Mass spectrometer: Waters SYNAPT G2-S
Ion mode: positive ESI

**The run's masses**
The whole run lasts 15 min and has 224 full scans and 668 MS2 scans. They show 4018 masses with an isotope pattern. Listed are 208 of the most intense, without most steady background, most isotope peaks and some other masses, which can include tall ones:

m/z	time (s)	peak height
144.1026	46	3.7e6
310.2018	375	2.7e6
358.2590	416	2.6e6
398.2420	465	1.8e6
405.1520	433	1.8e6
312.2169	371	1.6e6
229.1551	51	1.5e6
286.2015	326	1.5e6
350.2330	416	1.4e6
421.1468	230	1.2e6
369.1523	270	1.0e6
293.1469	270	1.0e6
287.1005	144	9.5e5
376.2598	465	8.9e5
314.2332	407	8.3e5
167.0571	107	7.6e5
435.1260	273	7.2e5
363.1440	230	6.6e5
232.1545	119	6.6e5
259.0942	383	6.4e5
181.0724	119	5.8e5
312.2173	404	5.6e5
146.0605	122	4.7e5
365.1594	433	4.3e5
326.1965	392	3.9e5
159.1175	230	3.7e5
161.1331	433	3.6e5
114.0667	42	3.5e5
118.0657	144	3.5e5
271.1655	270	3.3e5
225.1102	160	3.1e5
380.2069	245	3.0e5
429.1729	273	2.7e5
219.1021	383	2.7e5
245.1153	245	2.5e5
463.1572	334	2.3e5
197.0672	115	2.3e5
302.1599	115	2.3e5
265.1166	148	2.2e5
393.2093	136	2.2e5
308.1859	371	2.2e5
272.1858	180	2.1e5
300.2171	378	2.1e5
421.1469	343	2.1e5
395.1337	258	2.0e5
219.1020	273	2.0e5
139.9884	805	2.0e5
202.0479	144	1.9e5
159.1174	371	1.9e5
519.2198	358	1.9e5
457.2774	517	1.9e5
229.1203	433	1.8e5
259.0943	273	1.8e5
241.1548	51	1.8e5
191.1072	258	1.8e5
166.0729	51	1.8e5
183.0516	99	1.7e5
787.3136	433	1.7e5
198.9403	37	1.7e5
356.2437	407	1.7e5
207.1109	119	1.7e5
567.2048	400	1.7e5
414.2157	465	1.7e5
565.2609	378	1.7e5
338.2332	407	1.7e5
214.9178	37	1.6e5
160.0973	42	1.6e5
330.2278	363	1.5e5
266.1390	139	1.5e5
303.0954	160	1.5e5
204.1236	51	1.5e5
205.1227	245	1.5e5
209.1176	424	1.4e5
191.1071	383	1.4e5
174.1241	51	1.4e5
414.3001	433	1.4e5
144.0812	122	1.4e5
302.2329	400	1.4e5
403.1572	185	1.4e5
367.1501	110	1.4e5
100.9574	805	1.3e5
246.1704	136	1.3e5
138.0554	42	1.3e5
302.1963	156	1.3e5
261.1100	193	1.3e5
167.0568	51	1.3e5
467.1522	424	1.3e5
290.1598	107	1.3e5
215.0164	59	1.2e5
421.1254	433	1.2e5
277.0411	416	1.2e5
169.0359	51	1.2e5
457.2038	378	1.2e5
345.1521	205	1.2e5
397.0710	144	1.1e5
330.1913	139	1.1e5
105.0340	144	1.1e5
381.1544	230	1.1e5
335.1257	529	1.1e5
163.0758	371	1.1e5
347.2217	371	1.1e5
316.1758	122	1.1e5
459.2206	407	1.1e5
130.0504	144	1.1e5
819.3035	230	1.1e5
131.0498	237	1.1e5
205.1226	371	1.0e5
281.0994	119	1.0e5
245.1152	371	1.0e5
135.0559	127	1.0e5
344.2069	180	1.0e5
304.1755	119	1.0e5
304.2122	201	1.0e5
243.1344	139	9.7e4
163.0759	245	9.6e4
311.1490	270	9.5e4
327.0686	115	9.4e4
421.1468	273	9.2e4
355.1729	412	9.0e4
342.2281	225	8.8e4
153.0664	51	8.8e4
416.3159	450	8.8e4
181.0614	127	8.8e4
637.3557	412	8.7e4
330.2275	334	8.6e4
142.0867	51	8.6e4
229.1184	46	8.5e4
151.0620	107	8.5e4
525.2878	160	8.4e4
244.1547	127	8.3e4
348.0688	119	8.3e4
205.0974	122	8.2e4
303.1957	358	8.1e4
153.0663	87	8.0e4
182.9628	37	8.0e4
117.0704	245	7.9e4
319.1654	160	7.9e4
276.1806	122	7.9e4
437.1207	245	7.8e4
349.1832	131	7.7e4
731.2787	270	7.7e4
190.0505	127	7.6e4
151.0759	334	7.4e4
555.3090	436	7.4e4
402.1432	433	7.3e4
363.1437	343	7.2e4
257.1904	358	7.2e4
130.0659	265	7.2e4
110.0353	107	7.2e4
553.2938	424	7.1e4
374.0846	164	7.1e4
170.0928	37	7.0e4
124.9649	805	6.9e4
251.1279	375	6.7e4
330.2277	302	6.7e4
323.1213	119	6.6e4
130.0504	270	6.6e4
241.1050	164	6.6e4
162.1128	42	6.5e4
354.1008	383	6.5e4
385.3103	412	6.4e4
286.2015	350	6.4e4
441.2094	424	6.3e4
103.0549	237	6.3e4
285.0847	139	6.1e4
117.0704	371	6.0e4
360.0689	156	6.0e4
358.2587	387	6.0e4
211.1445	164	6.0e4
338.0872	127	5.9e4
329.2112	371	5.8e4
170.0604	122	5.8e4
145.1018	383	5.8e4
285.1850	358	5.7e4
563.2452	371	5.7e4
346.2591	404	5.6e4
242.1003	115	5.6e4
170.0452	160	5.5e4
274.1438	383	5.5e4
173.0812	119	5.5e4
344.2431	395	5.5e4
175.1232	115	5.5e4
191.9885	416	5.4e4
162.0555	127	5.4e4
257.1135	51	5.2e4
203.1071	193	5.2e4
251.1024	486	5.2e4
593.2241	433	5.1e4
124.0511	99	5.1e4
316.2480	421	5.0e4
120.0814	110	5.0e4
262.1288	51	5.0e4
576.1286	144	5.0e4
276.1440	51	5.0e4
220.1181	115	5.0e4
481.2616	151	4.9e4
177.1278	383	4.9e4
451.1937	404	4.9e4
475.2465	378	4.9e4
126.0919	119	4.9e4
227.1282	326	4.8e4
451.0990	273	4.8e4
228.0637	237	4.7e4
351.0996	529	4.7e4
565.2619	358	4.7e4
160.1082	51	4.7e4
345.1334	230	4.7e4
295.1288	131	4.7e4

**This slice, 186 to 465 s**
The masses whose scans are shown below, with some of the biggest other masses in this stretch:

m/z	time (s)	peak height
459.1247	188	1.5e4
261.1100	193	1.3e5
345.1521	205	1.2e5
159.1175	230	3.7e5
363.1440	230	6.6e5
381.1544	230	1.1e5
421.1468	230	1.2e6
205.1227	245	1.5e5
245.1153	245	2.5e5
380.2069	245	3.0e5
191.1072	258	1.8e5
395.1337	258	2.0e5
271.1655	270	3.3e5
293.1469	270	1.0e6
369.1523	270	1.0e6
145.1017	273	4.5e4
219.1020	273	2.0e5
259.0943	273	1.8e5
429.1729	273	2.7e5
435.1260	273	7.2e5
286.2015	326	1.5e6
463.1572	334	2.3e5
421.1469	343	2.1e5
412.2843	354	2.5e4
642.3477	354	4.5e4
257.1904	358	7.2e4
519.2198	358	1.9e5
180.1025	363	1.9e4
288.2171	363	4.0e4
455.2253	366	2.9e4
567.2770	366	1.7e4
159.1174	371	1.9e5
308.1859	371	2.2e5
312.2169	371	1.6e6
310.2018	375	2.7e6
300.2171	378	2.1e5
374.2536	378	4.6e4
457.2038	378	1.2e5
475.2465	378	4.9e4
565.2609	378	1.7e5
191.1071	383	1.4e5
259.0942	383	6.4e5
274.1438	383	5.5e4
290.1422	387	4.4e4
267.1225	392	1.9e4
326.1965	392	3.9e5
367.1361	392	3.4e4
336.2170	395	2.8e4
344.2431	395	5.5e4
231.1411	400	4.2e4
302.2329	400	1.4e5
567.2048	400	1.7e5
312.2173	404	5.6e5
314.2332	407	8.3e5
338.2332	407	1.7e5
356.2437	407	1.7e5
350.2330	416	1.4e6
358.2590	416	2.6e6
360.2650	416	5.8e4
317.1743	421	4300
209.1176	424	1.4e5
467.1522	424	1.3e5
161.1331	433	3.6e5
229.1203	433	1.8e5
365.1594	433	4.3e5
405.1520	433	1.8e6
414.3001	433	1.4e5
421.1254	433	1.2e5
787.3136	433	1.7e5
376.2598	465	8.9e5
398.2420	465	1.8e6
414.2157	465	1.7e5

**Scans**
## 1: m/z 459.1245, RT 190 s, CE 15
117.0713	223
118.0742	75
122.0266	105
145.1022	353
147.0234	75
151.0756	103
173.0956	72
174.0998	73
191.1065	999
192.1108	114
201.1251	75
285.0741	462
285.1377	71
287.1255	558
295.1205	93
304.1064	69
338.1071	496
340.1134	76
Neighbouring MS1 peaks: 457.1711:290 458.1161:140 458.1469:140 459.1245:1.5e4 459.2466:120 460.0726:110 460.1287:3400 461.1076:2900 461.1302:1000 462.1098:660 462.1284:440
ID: Small ions: 145.1022 C11H13+. Ranked ion formulas (unconfirmed): C18H23N2O12+ 0.26. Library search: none.

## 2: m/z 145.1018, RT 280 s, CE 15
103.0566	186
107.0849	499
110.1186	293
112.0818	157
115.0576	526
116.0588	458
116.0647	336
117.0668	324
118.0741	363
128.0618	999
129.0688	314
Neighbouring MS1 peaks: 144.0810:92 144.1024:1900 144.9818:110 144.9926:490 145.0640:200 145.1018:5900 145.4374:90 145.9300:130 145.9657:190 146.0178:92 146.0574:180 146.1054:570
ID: The ion is C11H13+. May be an in-source fragment. Much of the strong signal is not assigned to this ion.

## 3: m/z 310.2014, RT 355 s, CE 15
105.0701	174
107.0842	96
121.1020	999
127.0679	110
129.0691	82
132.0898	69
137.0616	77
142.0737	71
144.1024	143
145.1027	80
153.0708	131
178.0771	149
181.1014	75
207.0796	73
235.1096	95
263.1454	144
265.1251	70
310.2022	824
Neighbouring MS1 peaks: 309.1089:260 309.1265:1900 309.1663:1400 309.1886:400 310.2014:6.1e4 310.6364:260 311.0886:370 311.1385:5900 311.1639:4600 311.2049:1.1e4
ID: Best ion formula, uncertain: C17H28NO4+.
Assigned peaks:
  310.2022 precursor
  181.1014 C14H13+
  153.0708 C12H9+
  145.1027 C11H13+
  144.1024 C7H14NO2+
  129.0691 C10H9+
  121.1020 C9H13+
  105.0701 C8H9+

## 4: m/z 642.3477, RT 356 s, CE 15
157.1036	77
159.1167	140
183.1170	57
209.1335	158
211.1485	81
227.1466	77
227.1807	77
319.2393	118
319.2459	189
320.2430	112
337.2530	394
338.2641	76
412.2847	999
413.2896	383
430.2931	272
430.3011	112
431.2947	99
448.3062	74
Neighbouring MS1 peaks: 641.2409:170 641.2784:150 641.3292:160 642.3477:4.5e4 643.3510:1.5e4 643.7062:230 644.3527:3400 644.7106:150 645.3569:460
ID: Tentatively CC(CCC(=O)NCC(=O)O)C1CCC2C3C(O)CC4CC(OC5OC(C(=O)O)C(O)C(O)C5O)CCC4(C)C3CC(O)C12C or a related isomer (C32H51NO12, [M+H]+). Likely class: Steroids and steroid derivatives.
Assigned peaks:
  448.3062 C26H42NO5+
  412.2847 C26H38NO3+
  337.2530 C24H33O+
  320.2430 C16H34NO5+
  319.2459 C17H35O5+
  227.1807 C17H23+
  211.1485 C16H19+
  209.1335 C16H17+
  183.1170 C14H15+
  159.1167 C12H15+
Possible structures for C32H51NO12 [M+H]+ (probability):
  CC(CCC(=O)NCC(=O)O)C1CCC2C3C(O)CC4CC(OC5OC(C(=O)O)C(O)C(O)C5O)CCC4(C)C3CC(O)C12C 38%
  CC(CCC(=O)NCC(=O)O)C1CCC2C3C(O)CC4CC(O)CCC4(C)C3CC(OC3OC(C(=O)O)C(O)C(O)C3O)C12C (in silico) 4%
  CC(CCC(=O)NCC(=O)O)C1CCC2C3CCC4CC(OC5OC(C(=O)O)C(O)C(O)C5O)CC(O)C4(C)C3CC(O)C12C 4%
  something else 54%

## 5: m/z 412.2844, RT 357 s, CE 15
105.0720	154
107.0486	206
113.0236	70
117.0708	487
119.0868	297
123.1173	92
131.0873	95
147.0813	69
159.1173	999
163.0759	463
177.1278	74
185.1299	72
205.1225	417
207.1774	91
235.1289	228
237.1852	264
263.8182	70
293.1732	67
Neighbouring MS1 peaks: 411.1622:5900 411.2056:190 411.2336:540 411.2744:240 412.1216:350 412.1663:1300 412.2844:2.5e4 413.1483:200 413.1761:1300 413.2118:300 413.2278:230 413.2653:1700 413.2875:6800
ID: Appears at about the same time as scan 4, whose fragments include this mass, so it may be a piece formed before the scan. From this scan alone: Best ion formula, uncertain: C26H38NO3+.
Assigned peaks:
  237.1852 C15H25O2+
  205.1225 C13H17O2+
  177.1278 C12H17O+
  163.0759 C10H11O2+
  159.1173 C12H15+
  147.0813 C10H11O+
  123.1173 C9H15+
  119.0868 C9H11+
  117.0708 C9H9+
  113.0236 C5H5O3+
  107.0486 C7H7O+

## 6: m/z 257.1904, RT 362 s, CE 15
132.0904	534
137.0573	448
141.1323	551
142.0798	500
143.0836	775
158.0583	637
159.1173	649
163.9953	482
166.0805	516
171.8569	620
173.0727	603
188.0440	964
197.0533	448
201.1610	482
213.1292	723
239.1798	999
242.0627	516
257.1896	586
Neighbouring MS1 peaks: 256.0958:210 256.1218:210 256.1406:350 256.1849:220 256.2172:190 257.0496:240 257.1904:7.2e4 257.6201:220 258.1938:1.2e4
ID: Best ion formula, uncertain: C18H25O+. Much of the strong signal is not assigned to this ion.

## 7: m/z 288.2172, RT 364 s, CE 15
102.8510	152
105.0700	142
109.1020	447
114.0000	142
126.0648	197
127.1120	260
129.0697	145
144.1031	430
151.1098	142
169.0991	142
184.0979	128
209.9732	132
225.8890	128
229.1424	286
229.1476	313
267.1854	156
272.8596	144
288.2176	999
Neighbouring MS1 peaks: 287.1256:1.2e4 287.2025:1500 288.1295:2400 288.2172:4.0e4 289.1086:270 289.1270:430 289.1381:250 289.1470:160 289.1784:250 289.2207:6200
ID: Best ion formula, uncertain: C15H30NO4+. Much of the strong signal is not assigned to this ion.

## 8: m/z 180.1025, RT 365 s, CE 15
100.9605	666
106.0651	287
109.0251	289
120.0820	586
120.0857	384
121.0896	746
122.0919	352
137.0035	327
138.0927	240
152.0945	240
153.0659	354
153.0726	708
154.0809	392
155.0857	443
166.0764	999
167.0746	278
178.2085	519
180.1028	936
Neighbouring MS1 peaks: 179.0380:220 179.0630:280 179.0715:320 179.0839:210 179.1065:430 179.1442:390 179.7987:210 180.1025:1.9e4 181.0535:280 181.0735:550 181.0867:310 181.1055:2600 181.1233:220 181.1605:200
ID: Best ion formula, uncertain: C10H14NO2+. Much of the strong signal is not assigned to this ion.

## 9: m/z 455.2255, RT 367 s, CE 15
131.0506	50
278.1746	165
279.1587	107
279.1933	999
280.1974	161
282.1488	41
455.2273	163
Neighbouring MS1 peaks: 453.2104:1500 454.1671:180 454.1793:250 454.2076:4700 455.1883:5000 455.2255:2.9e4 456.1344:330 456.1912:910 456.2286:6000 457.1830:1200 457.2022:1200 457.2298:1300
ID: Ion C21H36NaO9+, likely [M+Na]+ of C21H36O9; structure open. A better scan would help confirm this.
Assigned peaks:
  455.2273 precursor
  279.1933 C15H28NaO3+
  131.0506 C9H7O+

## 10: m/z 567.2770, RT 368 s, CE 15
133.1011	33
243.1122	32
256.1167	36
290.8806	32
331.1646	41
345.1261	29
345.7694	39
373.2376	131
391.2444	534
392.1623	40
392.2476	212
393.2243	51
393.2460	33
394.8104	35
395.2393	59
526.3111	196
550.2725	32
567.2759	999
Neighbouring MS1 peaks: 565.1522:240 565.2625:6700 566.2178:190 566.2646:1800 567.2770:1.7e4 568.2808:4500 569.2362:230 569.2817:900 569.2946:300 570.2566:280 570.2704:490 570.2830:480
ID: Losses from the precursor: C6H8O6 to 391.2444. Small ions: 133.1011 C10H13+. No confident formula. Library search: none.

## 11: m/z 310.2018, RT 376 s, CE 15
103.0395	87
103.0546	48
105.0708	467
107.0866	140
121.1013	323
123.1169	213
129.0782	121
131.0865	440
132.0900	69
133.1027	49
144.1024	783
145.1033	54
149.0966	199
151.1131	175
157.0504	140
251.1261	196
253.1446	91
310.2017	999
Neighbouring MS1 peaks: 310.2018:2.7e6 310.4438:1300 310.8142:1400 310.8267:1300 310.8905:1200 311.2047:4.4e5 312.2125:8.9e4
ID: Tentatively the lipid CAR 10:3 (C17H27NO4, [M+H]+).
Assigned peaks:
  310.2017 precursor
  253.1446 C14H21O4+ (C3H7N lost)
  251.1261 C14H19O4+ (C3H9N lost)
  157.0504 C7H9O4+
  151.1131 C10H15O+
  149.0966 C10H13O+
  144.1024 C7H14NO2+
  133.1027 C10H13+
  131.0865 C10H11+
  123.1169 C9H15+
  121.1013 C9H13+
  107.0866 C8H11+
  105.0708 C8H9+
  103.0546 C8H7+
  103.0395 C4H7O3+

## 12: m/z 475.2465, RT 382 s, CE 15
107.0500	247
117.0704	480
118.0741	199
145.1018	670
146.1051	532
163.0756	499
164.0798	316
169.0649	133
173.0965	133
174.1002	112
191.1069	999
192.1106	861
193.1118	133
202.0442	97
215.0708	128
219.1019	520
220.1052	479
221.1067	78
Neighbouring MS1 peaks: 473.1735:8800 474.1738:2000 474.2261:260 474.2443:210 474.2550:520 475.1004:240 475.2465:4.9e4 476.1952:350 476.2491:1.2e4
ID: Ion C22H39N2O7S+, likely [M+H]+ of C22H38N2O7S; structure open. A better scan would help confirm this.
Assigned peaks:
  219.1019 C13H15O3+
  191.1069 C12H15O2+
  173.0965 C12H13O+
  163.0756 C10H11O2+
  145.1018 C11H13+
  117.0704 C9H9+
  107.0500 C7H7O+
Possible structures for C22H38N2O7S [M+H]+ (probability):
  CCCCCC=CC(CC(=O)OC(CC(=O)[O-])C[N+](C)(C)C)SCC(NC(C)=O)C(=O)O (in silico) 12%
  something else 88%

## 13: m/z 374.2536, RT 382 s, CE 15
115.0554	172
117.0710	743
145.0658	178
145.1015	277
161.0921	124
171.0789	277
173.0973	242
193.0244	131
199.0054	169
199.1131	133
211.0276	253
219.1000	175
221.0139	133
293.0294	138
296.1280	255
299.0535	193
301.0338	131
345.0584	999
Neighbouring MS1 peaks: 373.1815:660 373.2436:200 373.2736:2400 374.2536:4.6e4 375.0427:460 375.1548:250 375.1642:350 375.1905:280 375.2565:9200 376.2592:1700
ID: Best ion formula, uncertain: C19H36NO6+. Another ion of the same compound would help confirm this. Much of the strong signal is not assigned to this ion.

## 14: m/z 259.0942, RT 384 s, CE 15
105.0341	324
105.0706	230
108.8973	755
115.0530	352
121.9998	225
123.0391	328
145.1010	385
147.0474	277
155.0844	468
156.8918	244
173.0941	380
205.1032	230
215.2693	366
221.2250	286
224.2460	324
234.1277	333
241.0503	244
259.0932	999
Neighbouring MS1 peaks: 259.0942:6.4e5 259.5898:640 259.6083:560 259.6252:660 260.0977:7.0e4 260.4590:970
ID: The ion is C13H16NaO4+. Another ion of the same compound would help confirm this. Much of the strong signal is not assigned to this ion.

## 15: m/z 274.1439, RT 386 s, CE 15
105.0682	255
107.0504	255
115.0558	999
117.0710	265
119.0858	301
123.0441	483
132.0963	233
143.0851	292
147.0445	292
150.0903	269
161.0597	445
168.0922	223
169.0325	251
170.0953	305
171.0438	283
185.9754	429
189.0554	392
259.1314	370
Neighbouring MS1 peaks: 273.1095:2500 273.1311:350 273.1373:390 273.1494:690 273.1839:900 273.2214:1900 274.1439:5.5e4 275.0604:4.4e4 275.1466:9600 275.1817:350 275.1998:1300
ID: Best ion formula, uncertain: C16H20NO3+.

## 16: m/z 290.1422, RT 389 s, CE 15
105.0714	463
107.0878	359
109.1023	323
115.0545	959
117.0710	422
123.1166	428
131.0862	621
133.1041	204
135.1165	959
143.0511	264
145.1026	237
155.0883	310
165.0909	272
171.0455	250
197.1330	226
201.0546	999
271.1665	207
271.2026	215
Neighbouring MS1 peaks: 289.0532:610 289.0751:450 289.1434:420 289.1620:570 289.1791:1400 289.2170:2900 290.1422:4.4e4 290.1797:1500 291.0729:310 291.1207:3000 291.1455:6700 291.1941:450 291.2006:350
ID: Small ions: 131.0862 C10H11+, 117.0710 C9H9+, 115.0545 C9H7+, 109.1023 C8H13+. No confident formula. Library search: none.

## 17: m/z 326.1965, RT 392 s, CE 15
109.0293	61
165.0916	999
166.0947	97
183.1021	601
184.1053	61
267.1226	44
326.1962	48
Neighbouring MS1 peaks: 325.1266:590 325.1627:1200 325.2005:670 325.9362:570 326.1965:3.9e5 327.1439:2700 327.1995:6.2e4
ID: Best ion formula, uncertain: C17H28NO5+.
Assigned peaks:
  326.1962 precursor
  267.1226 C14H19O5+ (C3H9N lost)
  183.1021 C10H15O3+
  165.0916 C10H13O2+
  109.0293 C6H5O2+

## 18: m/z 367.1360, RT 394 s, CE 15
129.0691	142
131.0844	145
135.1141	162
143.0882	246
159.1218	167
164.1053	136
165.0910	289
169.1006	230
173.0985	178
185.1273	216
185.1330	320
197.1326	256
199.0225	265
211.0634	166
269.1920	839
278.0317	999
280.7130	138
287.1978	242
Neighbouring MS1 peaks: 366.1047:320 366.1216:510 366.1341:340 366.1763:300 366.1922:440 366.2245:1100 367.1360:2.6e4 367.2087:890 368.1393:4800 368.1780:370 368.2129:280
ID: No confident formula. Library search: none.

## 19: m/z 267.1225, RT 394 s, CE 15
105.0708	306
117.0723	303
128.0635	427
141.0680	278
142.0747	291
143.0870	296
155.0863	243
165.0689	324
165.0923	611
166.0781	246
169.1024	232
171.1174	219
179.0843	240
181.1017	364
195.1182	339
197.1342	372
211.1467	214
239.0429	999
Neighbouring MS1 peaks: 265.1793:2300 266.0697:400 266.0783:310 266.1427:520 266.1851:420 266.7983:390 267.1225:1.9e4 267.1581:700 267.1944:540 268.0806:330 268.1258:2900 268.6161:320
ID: Best ion formula, uncertain: C14H19O5+.

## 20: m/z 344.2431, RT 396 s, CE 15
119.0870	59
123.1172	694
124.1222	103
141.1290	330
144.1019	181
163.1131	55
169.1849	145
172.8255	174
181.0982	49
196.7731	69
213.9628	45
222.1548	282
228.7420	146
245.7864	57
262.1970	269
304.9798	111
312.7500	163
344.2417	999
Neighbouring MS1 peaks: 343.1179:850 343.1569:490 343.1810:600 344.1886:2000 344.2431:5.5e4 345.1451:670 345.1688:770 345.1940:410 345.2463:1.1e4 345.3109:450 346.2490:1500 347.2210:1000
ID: Small ions: 123.1172 C9H15+. No confident formula. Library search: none.

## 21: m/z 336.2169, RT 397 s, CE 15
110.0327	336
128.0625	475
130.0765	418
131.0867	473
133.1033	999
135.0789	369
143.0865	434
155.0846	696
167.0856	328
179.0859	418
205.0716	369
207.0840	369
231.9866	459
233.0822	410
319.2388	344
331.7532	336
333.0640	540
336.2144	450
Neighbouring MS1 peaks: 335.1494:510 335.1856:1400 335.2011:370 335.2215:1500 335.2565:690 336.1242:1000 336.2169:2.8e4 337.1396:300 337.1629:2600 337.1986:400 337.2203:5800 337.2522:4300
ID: The ion is C19H30NO4+. A better scan would help confirm this. Much of the strong signal is not assigned to this ion.

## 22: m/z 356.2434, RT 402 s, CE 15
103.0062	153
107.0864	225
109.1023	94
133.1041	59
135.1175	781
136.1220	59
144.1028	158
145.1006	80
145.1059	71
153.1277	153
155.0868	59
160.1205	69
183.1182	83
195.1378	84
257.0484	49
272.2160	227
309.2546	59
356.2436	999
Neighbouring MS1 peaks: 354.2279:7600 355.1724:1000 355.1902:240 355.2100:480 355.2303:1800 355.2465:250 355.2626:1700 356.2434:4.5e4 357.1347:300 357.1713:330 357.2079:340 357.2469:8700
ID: Best ion formula, uncertain: C19H34NO5+. A better scan would help confirm this.
Assigned peaks:
  356.2436 precursor
  195.1378 C12H19O2+
  183.1182 C14H15+
  155.0868 C12H11+
  153.1277 C10H17O+
  145.1006 C11H13+
  144.1028 C7H14NO2+
  135.1175 C10H15+
  109.1023 C8H13+
  107.0864 C8H11+

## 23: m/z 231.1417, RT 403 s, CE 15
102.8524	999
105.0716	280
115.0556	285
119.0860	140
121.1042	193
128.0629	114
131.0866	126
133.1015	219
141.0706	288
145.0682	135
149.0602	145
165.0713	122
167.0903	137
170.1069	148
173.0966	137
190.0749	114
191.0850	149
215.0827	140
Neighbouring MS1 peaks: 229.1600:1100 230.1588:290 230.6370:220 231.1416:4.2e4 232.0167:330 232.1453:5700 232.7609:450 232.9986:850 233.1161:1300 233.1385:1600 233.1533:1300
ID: No confident formula. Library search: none.

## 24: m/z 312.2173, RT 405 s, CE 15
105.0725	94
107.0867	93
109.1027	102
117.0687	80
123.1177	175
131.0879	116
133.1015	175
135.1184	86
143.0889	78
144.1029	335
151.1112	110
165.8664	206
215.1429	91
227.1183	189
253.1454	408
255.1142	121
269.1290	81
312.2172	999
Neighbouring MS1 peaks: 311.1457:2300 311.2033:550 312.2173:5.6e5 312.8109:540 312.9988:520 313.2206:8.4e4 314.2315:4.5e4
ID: Best ion formula, uncertain: C17H30NO4+.

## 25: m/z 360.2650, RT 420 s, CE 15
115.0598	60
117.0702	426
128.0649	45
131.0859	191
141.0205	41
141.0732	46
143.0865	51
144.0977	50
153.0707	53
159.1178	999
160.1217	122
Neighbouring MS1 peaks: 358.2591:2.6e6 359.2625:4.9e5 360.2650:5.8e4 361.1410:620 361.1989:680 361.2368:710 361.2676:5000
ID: Small ions: 159.1178 C12H15+, 143.0865 C11H11+, 131.0859 C10H11+, 117.0702 C9H9+. Ranked ion formulas (unconfirmed): C21H34N3O2+ 0.38. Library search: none.

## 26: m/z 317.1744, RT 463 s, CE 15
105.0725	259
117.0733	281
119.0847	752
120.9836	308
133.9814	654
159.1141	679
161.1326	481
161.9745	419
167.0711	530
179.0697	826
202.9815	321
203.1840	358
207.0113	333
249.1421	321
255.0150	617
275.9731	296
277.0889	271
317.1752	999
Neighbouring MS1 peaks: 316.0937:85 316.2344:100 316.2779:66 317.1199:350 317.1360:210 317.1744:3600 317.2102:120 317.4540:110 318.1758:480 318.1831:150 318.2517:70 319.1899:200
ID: Best ion formula, uncertain: C19H25O4+. A better scan would help confirm this. Much of the strong signal is not assigned to this ion.

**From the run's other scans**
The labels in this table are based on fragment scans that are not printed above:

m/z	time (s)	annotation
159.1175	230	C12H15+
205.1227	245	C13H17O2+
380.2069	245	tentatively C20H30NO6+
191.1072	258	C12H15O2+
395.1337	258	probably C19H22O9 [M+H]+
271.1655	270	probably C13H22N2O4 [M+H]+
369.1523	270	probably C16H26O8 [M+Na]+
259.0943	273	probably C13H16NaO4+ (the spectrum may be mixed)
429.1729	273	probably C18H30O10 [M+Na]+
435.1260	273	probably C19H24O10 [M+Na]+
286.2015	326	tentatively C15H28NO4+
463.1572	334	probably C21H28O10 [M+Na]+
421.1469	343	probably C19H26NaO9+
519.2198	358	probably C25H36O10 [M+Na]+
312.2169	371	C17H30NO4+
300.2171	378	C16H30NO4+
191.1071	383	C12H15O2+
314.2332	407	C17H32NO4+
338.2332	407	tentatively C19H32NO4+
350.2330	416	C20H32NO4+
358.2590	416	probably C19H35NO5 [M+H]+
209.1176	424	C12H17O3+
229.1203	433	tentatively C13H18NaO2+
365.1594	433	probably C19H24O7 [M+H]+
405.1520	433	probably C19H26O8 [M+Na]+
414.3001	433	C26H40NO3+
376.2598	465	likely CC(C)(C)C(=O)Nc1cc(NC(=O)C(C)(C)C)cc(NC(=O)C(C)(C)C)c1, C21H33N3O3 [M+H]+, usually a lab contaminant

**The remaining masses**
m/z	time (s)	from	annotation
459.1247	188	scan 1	unassigned
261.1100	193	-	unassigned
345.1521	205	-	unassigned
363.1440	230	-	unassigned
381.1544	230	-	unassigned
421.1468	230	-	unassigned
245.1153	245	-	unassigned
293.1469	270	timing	probably [M+Na]+ of the molecule that gives 271.1655 (C13H22N2O4)
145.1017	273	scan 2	probably C11H13+ (the spectrum may be mixed)
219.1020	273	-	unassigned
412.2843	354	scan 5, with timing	C26H38NO3+, probably an in-source fragment of the molecule that gives 642.3477 (C32H51NO12)
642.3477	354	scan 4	tentatively CC(CCC(=O)NCC(=O)O)C1CCC2C3C(O)CC4CC(OC5OC(C(=O)O)C(O)C(O)C5O)CCC4(C)C3CC(O)C12C or an isomer, C32H51NO12 [M+H]+
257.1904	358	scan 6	tentatively C18H25O+ (the spectrum may be mixed)
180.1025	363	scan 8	tentatively C10H14NO2+ (the spectrum may be mixed)
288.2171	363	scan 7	tentatively C15H30NO4+ (the spectrum may be mixed)
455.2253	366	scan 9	probably C21H36O9 [M+Na]+
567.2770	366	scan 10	unassigned
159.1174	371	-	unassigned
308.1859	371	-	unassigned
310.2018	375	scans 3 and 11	tentatively CAR 10:3, C17H27NO4 [M+H]+
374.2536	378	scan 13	tentatively C19H36NO6+ (the spectrum may be mixed)
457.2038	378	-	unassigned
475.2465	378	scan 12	probably C22H38N2O7S [M+H]+
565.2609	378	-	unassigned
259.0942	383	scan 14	probably C13H16NaO4+ (the spectrum may be mixed)
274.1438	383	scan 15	tentatively C16H20NO3+
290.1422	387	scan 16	unassigned
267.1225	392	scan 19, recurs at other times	tentatively C14H19O5+ (perhaps background, or a peak's tail)
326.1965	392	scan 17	tentatively C17H28NO5+
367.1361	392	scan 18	unassigned
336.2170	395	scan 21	probably C19H30NO4+ (the spectrum may be mixed)
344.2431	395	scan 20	unassigned
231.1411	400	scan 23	unassigned
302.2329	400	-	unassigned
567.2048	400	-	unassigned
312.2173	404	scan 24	tentatively C17H30NO4+
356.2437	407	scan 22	tentatively C19H34NO5+
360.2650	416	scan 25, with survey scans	probably an isotope peak of 358.2590
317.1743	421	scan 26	tentatively C19H25O4+ (the spectrum may be mixed)
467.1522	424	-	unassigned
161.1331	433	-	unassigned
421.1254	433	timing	probably [M+K]+ of the molecule that gives 405.1520 (C19H26O8)
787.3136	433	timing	probably [2M+Na]+ of the molecule that gives 405.1520 (C19H26O8)
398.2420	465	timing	probably [M+Na]+ of the molecule that gives 376.2598 (C21H33N3O3), usually a lab contaminant
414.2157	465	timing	probably [M+K]+ of the molecule that gives 376.2598 (C21H33N3O3), usually a lab contaminant

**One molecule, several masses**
- At 270 s, 2 masses probably come from one molecule, C13H22N2O4: 271.1655 [M+H]+ and 293.1469 [M+Na]+.
- At 354 s, 2 masses probably come from one molecule, tentatively CC(CCC(=O)NCC(=O)O)C1CCC2C3C(O)CC4CC(OC5OC(C(=O)O)C(O)C(O)C5O)CCC4(C)C3CC(O)C12C or an isomer (C32H51NO12): 642.3477 [M+H]+ and 412.2843 fragment.
- At 433 s, 3 masses probably come from one molecule, C19H26O8: 405.1520 [M+Na]+, 421.1254 [M+K]+ and 787.3136 [2M+Na]+.
- At 465 s, 3 masses probably come from one molecule, likely CC(C)(C)C(=O)Nc1cc(NC(=O)C(C)(C)C)cc(NC(=O)C(C)(C)C)c1 (C21H33N3O3), usually a lab contaminant: 376.2598 [M+H]+, 398.2420 [M+Na]+ and 414.2157 [M+K]+.